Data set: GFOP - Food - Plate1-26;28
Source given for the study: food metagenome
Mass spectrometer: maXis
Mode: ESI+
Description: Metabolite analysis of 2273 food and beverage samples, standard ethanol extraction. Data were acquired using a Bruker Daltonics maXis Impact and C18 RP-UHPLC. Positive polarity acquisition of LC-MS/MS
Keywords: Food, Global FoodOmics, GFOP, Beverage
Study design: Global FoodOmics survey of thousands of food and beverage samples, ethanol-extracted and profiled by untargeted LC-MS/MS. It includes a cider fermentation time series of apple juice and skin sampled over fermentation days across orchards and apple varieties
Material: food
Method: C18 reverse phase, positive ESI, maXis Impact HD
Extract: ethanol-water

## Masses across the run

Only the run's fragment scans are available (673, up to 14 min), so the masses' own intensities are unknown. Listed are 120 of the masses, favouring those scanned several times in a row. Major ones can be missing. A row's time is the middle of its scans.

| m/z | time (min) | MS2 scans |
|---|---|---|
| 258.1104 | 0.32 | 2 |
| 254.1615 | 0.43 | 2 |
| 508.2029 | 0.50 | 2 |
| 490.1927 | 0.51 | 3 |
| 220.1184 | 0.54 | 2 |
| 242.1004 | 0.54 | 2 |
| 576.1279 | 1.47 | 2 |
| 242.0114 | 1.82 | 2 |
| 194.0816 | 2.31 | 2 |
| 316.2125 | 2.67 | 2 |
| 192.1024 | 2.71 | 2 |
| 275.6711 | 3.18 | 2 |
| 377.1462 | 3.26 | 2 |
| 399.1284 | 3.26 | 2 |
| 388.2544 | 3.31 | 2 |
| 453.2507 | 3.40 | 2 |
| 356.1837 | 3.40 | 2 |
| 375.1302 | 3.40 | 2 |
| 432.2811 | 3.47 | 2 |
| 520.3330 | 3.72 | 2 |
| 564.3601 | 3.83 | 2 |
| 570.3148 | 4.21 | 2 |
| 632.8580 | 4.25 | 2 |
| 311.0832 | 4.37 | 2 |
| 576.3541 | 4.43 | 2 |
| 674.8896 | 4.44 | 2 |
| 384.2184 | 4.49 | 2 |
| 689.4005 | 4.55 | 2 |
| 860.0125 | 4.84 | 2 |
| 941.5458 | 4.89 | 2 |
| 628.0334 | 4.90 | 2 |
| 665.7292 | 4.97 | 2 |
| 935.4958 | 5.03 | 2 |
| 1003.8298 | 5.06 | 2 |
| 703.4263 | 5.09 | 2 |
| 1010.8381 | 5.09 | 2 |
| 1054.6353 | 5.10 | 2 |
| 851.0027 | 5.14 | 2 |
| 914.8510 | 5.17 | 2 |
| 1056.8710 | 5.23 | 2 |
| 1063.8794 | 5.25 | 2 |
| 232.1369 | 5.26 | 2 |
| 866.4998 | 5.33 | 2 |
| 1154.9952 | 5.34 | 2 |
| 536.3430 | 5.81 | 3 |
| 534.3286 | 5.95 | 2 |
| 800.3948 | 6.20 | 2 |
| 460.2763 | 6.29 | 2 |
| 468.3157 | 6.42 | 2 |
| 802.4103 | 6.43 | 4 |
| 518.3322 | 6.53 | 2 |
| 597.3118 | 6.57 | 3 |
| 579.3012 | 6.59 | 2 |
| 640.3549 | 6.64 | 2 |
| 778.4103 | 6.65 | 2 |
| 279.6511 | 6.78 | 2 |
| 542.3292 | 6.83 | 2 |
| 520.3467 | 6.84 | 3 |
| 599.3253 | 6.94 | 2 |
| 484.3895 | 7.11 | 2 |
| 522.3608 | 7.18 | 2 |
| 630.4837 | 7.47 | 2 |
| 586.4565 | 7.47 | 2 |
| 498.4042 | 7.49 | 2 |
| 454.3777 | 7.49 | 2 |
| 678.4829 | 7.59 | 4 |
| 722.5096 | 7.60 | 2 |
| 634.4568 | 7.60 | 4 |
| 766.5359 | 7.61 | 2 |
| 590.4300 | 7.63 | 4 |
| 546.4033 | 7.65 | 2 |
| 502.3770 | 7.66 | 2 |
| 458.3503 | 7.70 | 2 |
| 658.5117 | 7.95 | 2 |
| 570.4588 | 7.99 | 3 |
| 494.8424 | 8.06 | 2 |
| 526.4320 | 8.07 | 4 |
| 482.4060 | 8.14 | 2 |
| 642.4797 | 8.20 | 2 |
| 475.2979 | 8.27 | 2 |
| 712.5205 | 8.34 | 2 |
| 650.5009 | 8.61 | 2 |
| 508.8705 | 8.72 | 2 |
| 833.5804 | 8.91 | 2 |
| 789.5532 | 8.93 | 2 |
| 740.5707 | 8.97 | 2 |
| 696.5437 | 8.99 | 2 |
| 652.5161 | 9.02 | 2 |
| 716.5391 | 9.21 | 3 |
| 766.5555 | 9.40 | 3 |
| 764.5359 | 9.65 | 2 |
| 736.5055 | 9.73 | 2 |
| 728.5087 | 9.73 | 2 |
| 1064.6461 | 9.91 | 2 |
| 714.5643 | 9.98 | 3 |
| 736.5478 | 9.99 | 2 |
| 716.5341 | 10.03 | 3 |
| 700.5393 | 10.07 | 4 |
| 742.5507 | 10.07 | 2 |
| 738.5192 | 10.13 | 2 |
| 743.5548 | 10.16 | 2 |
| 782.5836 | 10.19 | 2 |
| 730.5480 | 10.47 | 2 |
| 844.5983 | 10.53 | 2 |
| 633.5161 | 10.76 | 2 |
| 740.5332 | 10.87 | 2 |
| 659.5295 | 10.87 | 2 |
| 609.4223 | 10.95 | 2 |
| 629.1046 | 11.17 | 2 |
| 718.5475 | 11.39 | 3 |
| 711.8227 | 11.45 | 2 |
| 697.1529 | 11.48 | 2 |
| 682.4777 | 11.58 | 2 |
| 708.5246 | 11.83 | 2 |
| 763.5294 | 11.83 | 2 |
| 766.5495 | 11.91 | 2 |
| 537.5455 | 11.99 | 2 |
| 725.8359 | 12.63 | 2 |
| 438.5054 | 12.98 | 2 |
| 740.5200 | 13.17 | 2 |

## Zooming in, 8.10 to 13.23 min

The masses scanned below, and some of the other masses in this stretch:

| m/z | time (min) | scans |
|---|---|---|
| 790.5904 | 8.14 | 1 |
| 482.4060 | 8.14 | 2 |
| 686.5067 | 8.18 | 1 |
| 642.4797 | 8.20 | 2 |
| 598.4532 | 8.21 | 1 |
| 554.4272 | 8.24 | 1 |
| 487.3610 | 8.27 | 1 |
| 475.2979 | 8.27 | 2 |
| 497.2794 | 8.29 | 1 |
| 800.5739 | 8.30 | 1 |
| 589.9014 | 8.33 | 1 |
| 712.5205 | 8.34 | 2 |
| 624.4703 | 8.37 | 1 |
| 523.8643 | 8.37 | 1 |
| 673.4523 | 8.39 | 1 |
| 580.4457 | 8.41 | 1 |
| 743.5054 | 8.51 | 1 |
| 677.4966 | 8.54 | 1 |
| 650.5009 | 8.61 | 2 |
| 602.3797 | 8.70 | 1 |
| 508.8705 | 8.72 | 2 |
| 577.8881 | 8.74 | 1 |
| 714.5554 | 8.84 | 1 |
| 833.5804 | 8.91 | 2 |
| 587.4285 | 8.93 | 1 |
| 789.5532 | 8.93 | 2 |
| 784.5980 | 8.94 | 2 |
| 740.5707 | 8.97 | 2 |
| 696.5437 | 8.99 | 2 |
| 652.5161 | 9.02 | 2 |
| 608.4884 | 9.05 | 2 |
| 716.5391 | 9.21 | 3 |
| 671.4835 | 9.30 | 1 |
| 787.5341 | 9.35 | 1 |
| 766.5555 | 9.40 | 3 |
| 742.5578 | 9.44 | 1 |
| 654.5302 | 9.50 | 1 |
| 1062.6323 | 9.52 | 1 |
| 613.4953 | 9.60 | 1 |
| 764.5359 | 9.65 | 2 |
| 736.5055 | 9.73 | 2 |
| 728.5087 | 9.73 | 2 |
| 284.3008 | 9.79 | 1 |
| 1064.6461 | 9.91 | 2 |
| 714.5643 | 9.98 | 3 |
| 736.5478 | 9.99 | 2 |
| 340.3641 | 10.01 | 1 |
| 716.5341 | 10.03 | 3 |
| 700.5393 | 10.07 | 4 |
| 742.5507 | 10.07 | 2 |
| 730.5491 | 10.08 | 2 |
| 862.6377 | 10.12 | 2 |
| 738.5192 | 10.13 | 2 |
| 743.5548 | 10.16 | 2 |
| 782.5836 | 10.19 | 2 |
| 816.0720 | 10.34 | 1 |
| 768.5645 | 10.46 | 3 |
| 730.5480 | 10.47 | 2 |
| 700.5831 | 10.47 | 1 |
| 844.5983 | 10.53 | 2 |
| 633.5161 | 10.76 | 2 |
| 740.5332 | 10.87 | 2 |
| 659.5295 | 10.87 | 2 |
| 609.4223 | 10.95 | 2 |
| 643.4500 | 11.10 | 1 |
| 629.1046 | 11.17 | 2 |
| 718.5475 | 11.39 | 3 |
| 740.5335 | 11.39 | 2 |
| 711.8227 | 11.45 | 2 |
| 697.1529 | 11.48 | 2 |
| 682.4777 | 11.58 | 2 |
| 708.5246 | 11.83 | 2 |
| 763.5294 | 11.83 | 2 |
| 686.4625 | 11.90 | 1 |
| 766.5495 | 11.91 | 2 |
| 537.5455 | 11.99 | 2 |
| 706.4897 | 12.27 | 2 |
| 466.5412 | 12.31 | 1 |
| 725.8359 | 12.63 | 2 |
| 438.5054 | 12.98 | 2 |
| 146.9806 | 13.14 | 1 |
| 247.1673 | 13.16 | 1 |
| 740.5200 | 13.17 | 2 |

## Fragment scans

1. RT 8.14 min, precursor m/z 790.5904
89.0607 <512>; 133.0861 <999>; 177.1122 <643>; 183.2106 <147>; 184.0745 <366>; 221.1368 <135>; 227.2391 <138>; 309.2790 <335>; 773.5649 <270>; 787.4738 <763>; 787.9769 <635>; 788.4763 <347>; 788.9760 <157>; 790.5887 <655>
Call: Mass differences fit NH3 to 773.5649. Fragments with one fitting formula: 89.0607 C4H9O2+.

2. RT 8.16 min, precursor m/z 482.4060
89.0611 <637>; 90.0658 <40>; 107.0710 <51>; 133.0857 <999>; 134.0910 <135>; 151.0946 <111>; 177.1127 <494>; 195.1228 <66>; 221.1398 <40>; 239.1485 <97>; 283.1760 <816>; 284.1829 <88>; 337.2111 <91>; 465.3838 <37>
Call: C25H56NO7+; most likely C25H52O7 as [M+NH4]+. No structure assigned. Likely class: Organooxygen compounds.
Fragment ions: 283.1760 C12H27O7+; 195.1228 C8H19O5+; 107.0710 C4H11O3+
Candidates for C25H52O7 [M+NH4]+, with the chance of each: CCCCCCCCCCCCCOCCOCCOCCOCCOCCOCCO 0.24; CCCCCCCCCCCC(C)OCCOCCOCCOCCOCCOCCO (in silico) 0.08; something else 0.68

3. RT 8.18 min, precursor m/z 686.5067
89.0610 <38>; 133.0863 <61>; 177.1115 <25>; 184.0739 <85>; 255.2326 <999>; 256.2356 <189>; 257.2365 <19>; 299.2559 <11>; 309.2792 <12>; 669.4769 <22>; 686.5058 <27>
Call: Tentatively CCCCCCCCCCCCCC(=O)OCCOCCOCCOCCOCCOCCOCCOCCOCCOCCO or a related isomer (C34H68O12, [M+NH4]+). Likely class: Fatty Acyls.
Fragment ions: 686.5058 precursor; 255.2326 C16H31O2+; 133.0863 C6H13O3+

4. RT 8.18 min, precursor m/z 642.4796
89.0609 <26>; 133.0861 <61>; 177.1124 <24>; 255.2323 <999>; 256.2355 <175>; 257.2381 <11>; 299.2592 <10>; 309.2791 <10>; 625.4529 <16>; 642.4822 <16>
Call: Likely CCCCCCCCCCCCCC(=O)OCCOCCOCCOCCOCCOCCOCCOCCOCCO or a close isomer (C32H64O11, [M+NH4]+). Likely class: Fatty Acyls.
Fragment ions: 642.4822 precursor; 255.2323 C16H31O2+; 133.0861 C6H13O3+

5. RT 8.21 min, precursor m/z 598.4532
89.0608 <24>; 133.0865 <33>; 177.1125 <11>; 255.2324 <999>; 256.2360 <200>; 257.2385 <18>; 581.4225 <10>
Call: Likely CCCCCCCCCCCCCC(=O)OCCOCCOCCOCCOCCOCCOCCOCCO or a close isomer (C30H60O10, [M+NH4]+).
Fragment ions: 255.2324 C16H31O2+

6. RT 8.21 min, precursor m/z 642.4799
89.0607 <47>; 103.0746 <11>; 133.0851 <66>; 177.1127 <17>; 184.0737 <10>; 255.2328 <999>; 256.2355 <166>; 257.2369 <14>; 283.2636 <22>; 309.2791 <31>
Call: Tentatively CCCCCCCCCCCCCC(=O)OCCOCCOCCOCCOCCOCCOCCOCCOCCO or a related isomer (C32H64O11, [M+NH4]+). Likely class: Fatty Acyls.
Fragment ions: 255.2328 C16H31O2+; 89.0607 C4H9O2+

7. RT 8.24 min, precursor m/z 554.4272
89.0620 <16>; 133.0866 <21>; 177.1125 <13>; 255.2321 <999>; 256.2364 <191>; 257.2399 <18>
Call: Likely CCCCCCCCCCCCCC(=O)OCCOCCOCCOCCOCCOCCOCCO or a close isomer (C28H56O9, [M+NH4]+). Likely class: Fatty Acyls.
Fragment ions: 255.2321 C16H31O2+

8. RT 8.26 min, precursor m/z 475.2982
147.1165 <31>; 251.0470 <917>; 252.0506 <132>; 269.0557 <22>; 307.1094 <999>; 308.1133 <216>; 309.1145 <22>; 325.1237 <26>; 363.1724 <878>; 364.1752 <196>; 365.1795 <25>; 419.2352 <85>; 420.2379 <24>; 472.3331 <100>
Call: C28H44O4P+; most likely C28H43O4P as [M+H]+. No structure assigned. Likely class: Organic phosphoric acids and derivatives.
Fragment ions: 419.2352 C24H36O4P+ (loss of C4H8); 363.1724 C20H28O4P+; 307.1094 C16H20O4P+; 251.0470 C12H12O4P+

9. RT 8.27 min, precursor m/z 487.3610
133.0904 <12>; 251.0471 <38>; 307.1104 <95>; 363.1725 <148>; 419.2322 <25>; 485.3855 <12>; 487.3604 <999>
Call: Ion formula probably C25H52NaO7+. Another ion of the same compound would help confirm this.

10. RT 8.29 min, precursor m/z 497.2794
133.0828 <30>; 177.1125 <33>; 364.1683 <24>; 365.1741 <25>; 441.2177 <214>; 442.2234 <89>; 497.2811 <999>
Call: Comes out with scan 8, and the two masses fit one molecule, C28H43O4P, as [M+H]+ there and [M+Na]+ here. [M+Na]+ of C28H43O4P; best candidate, uncertain: bis(2,4-ditert-butylphenyl) hydrogen phosphate, CC(C)(C)c1ccc(OP(=O)(O)Oc2ccc(C(C)(C)C)cc2C(C)(C)C)c(C(C)(C)C)c1. Likely class: Organic phosphoric acids and derivatives. Another ion of the same compound would help confirm this.
Fragment ions: 497.2811 precursor; 441.2177 C24H35NaO4P+ (loss of C4H8)

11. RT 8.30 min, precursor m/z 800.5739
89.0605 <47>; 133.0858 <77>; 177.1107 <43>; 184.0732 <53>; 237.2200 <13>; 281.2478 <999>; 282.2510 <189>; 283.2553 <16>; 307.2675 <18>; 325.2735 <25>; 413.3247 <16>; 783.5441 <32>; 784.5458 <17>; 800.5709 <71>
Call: C40H82NO14+; most likely C40H78O14 as [M+NH4]+. No structure assigned.
Fragment ions: 800.5709 precursor; 281.2478 C18H33O2+; 133.0858 C6H13O3+; 89.0605 C4H9O2+
Candidates for C40H78O14 [M+NH4]+, with the chance of each: CCCCCCC=CCCCCCCCC(=O)OCCOCCOCCOCCOCCOCCOCCOCCOCCOCCOCCOCCO (in silico) 0.13; CCCCCCC(O)CC=CCCCCCCCC(=O)OCCOCCOCCOCCOCCOCCOCCOCCOCCOCCOCCO (in silico) 0.04; something else 0.83

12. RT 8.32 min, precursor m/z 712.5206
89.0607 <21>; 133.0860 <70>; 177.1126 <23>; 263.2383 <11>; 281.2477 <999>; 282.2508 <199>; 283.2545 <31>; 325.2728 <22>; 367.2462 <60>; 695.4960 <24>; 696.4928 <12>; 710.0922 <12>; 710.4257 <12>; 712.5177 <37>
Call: C36H74NO12+; most likely C36H70O12 as [M+NH4]+. No structure assigned.
Fragment ions: 712.5177 precursor; 281.2477 C18H33O2+; 133.0860 C6H13O3+
Candidates for C36H70O12 [M+NH4]+, with the chance of each: CCCCCCC=CCCCCCCCC(=O)OCCOCCOCCOCCOCCOCCOCCOCCOCCOCCO (in silico) 0.19; something else 0.81

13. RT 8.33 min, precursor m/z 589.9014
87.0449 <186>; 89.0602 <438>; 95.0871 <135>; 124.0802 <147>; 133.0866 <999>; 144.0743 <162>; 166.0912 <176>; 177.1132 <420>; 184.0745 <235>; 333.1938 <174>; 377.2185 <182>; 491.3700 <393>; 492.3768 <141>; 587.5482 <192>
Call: Fragments with one fitting formula: 133.0866 C6H13O3+, 89.0602 C4H9O2+, 87.0449 C4H7O2+.

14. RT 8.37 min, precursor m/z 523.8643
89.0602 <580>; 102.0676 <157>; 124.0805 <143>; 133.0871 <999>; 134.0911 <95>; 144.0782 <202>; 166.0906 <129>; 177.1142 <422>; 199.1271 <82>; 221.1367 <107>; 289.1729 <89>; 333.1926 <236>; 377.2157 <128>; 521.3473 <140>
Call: Fragments with one fitting formula: 133.0871 C6H13O3+, 89.0602 C4H9O2+.

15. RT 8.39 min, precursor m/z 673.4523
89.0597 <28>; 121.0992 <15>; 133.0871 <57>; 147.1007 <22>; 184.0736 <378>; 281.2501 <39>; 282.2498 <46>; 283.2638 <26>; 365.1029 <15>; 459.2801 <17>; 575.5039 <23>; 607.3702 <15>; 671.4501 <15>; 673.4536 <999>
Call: Fragments with one fitting formula: 133.0871 C6H13O3+, 89.0597 C4H9O2+.

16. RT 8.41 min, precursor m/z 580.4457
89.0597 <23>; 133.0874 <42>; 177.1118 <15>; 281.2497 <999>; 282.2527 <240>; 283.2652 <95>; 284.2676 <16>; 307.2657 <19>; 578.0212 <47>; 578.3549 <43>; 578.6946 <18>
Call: C30H62NO9+; most likely C30H58O9 as [M+NH4]+. No structure assigned.
Fragment ions: 283.2652 C18H35O2+; 281.2497 C18H33O2+; 133.0874 C6H13O3+
Candidates for C30H58O9 [M+NH4]+, with the chance of each: CCCCCCC=CCCCCCCCC(=O)OCCOCCOCCOCCOCCOCCOCCO (in silico) 0.20; something else 0.80

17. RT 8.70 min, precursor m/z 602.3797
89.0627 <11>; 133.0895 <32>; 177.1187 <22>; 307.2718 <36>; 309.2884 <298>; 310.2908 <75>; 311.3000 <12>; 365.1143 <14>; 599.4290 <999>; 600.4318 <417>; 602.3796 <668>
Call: Ion formula probably C29H58NNaO8P+. Another ion of the same compound would help confirm this. Some main peaks are unassigned, so the spectrum may be mixed.

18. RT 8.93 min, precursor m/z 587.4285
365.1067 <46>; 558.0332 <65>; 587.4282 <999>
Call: Ion formula probably C40H57O3+. What was isolated is the M+2 isotope of that ion.

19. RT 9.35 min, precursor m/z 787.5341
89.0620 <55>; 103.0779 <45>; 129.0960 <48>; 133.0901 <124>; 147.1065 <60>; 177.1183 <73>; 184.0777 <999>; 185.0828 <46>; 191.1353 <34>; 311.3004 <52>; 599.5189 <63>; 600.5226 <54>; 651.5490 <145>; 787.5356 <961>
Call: Ion formula probably C42H77NO10P+. What was isolated is the M+1 isotope of that ion.

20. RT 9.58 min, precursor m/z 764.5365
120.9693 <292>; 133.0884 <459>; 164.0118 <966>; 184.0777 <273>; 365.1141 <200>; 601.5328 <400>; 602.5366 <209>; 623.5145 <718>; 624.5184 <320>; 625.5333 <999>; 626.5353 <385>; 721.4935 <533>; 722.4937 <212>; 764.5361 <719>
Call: Mass differences fit C3H6 to 722.4937.

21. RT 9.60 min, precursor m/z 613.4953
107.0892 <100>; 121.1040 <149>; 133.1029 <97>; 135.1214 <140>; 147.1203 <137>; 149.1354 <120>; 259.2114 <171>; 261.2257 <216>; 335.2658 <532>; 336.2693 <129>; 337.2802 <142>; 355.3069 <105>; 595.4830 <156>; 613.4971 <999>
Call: Not annotated.

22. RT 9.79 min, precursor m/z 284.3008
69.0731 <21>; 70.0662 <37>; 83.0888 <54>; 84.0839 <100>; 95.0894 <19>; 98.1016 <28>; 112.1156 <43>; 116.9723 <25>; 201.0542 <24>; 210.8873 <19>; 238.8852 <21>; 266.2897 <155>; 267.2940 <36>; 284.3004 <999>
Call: Mass differences fit H2O to 266.2897. Fragments with one fitting formula: 70.0662 C4H8N+.

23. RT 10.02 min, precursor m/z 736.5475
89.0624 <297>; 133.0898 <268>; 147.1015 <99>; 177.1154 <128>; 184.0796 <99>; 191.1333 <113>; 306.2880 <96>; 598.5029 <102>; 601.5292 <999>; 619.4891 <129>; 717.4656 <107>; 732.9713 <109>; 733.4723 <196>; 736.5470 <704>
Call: Unassigned.

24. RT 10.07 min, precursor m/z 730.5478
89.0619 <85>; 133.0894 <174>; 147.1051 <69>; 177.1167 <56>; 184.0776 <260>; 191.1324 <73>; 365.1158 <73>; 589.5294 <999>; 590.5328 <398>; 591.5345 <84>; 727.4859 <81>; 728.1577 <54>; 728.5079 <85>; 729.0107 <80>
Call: Ion formula probably C41H78O8P+. What was isolated is the M+1 isotope of that ion.

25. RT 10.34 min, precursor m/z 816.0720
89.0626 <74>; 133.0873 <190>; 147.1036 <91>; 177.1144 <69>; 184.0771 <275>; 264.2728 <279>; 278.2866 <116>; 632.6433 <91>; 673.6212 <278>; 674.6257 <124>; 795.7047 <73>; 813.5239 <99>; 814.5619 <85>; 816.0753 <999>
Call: Fragments with one fitting formula: 133.0873 C6H13O3+.

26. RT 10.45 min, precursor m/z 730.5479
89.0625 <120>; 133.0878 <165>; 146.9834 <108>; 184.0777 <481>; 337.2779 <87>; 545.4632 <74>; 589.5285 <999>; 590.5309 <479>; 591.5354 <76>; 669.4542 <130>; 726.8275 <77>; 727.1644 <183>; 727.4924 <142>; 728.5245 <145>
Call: Ion formula probably C40H76NO10+. The call may need more than this one scan.

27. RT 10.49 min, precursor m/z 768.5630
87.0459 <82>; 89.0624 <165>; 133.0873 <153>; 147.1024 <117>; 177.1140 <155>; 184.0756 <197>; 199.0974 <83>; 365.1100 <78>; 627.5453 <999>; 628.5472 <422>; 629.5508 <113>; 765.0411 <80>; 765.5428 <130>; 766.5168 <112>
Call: Ion formula probably C43H78NO10+.
Fragment ions: 199.0974 C10H15O4+; 184.0756 C12H10NO+; 147.1024 C7H15O3+

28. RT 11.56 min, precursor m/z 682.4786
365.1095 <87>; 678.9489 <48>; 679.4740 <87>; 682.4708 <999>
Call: Ion formula probably C42H67NO4P+. What was isolated is the M+2 isotope of that ion.

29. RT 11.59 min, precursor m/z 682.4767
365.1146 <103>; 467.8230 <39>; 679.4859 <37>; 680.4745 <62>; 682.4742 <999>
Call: Ion formula probably C42H67NO4P+. What was isolated is the M+2 isotope of that ion.

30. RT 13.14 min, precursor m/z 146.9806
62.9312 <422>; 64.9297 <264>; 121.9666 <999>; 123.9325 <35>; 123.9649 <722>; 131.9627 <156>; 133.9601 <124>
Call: Likely inorganic or metal-containing ion.

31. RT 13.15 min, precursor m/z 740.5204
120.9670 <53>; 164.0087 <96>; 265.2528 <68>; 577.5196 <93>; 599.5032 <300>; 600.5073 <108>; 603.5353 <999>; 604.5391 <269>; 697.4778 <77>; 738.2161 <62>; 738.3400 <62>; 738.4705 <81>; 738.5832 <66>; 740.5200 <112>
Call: Ion formula C41H75NO8P+; adduct and structure open. Likely class: Glycerophospholipids. This scan alone may not settle the call.
Fragment ions: 740.5200 precursor; 603.5353 C39H71O4+; 599.5032 C39H67O4+; 577.5196 C37H69O4+; 265.2528 C18H33O+

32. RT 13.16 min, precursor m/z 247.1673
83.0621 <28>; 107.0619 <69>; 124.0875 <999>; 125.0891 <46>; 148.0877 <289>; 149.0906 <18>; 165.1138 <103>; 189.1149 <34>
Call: Ion formula probably C12H19N6+.
Fragment ions: 165.1138 C8H13N4+ (loss of C4H6N2); 148.0877 C8H10N3+ (loss of C4H9N3); 124.0875 C6H10N3+

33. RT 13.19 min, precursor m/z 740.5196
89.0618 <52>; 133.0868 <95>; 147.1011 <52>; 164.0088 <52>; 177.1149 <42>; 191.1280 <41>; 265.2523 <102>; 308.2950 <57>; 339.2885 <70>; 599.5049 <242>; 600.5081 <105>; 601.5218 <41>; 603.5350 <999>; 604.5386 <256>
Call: Ion formula probably C41H75NO8P+. Likely class: Glycerophospholipids. This scan alone may not settle the call.
Fragment ions: 603.5350 C39H71O4+; 601.5218 C39H69O4+; 599.5049 C39H67O4+; 308.2950 C20H38NO+; 265.2523 C18H33O+; 191.1280 C9H19O4+

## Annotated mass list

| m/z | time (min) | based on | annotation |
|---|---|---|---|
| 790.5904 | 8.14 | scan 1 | unassigned |
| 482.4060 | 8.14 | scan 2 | probably C25H52O7 [M+NH4]+ |
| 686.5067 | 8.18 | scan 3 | tentatively CCCCCCCCCCCCCC(=O)OCCOCCOCCOCCOCCOCCOCCOCCOCCOCCO or an isomer, C34H68O12 [M+NH4]+, usually a lab contaminant |
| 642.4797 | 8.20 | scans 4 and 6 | likely CCCCCCCCCCCCCC(=O)OCCOCCOCCOCCOCCOCCOCCOCCOCCO or an isomer, C32H64O11 [M+NH4]+, usually a lab contaminant |
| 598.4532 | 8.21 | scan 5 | likely CCCCCCCCCCCCCC(=O)OCCOCCOCCOCCOCCOCCOCCOCCO or an isomer, C30H60O10 [M+NH4]+, usually a lab contaminant |
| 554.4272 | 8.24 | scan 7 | likely CCCCCCCCCCCCCC(=O)OCCOCCOCCOCCOCCOCCOCCO or an isomer, C28H56O9 [M+NH4]+, usually a lab contaminant |
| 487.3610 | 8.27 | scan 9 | tentatively C25H52NaO7+ |
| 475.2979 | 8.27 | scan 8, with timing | probably [M+H]+ of the molecule that gives 497.2794 (C28H43O4P), usually a lab contaminant |
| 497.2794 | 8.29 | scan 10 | tentatively bis(2,4-ditert-butylphenyl) hydrogen phosphate, C28H43O4P [M+Na]+, usually a lab contaminant |
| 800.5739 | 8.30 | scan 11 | probably C40H78O14 [M+NH4]+ |
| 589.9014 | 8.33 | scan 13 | unassigned |
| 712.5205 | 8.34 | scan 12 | probably C36H70O12 [M+NH4]+ |
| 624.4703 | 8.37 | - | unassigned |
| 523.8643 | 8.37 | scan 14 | unassigned |
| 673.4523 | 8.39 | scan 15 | unassigned |
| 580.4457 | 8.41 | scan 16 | probably C30H58O9 [M+NH4]+ |
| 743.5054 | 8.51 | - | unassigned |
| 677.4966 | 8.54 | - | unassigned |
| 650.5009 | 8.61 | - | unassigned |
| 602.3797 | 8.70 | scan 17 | tentatively C29H58NNaO8P+ (the spectrum may be mixed) |
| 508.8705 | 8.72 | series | probably a PEG-type polymer or detergent, in a series 44.026 Da apart in neutral mass |
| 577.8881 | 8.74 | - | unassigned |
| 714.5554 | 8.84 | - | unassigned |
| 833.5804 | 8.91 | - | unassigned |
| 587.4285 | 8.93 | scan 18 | perhaps an isotope peak of C40H57O3+ |
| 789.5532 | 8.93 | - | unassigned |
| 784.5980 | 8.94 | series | probably a PEG-type polymer or detergent, in a series 44.026 Da apart in neutral mass |
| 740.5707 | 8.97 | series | probably a PEG-type polymer or detergent, in a series 44.026 Da apart in neutral mass |
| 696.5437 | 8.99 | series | probably a PEG-type polymer or detergent, in a series 44.026 Da apart in neutral mass |
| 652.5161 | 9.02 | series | probably a PEG-type polymer or detergent, in a series 44.026 Da apart in neutral mass |
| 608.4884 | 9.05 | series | probably a PEG-type polymer or detergent, in a series 44.026 Da apart in neutral mass |
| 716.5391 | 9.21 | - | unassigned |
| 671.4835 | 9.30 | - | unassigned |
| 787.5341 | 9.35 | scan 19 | perhaps an isotope peak of C42H77NO10P+ |
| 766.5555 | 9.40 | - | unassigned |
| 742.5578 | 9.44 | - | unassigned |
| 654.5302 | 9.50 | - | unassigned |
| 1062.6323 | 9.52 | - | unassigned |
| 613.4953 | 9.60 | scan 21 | unassigned |
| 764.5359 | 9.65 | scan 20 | unassigned |
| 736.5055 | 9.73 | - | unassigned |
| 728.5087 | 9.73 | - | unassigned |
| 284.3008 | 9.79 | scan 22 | unassigned |
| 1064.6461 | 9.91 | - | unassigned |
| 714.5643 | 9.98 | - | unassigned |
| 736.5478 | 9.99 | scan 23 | unassigned |
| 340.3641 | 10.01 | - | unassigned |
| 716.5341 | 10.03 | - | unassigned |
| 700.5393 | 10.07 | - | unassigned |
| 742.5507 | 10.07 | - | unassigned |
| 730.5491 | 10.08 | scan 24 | perhaps an isotope peak of C41H78O8P+ |
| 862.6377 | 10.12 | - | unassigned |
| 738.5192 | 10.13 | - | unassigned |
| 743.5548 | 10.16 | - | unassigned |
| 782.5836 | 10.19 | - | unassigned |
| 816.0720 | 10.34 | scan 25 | unassigned |
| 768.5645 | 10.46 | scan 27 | tentatively C43H78NO10+ |
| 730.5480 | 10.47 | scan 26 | tentatively C40H76NO10+ |
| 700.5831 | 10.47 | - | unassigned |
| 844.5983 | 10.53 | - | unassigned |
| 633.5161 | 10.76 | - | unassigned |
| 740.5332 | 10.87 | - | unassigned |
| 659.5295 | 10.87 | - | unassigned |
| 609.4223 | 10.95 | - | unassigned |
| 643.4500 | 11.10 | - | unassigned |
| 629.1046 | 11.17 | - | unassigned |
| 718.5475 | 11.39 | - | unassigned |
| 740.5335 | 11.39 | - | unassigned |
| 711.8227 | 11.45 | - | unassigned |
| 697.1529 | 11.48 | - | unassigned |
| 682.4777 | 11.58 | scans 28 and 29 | perhaps an isotope peak of C42H67NO4P+ |
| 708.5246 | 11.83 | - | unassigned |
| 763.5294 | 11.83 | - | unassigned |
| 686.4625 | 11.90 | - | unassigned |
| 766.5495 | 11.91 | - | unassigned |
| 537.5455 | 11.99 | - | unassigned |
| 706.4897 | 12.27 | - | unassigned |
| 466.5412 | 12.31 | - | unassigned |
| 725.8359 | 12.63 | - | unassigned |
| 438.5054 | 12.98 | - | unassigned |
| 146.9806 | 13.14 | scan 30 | probably an inorganic or metal-containing ion |
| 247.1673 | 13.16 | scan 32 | tentatively C12H19N6+ |
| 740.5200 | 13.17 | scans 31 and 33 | probably C41H75NO8P+ |

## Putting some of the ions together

- At 8.29 min, 2 masses probably come from one molecule, tentatively bis(2,4-ditert-butylphenyl) hydrogen phosphate (C28H43O4P), usually a lab contaminant: 497.2794 [M+Na]+ and 475.2979 [M+H]+.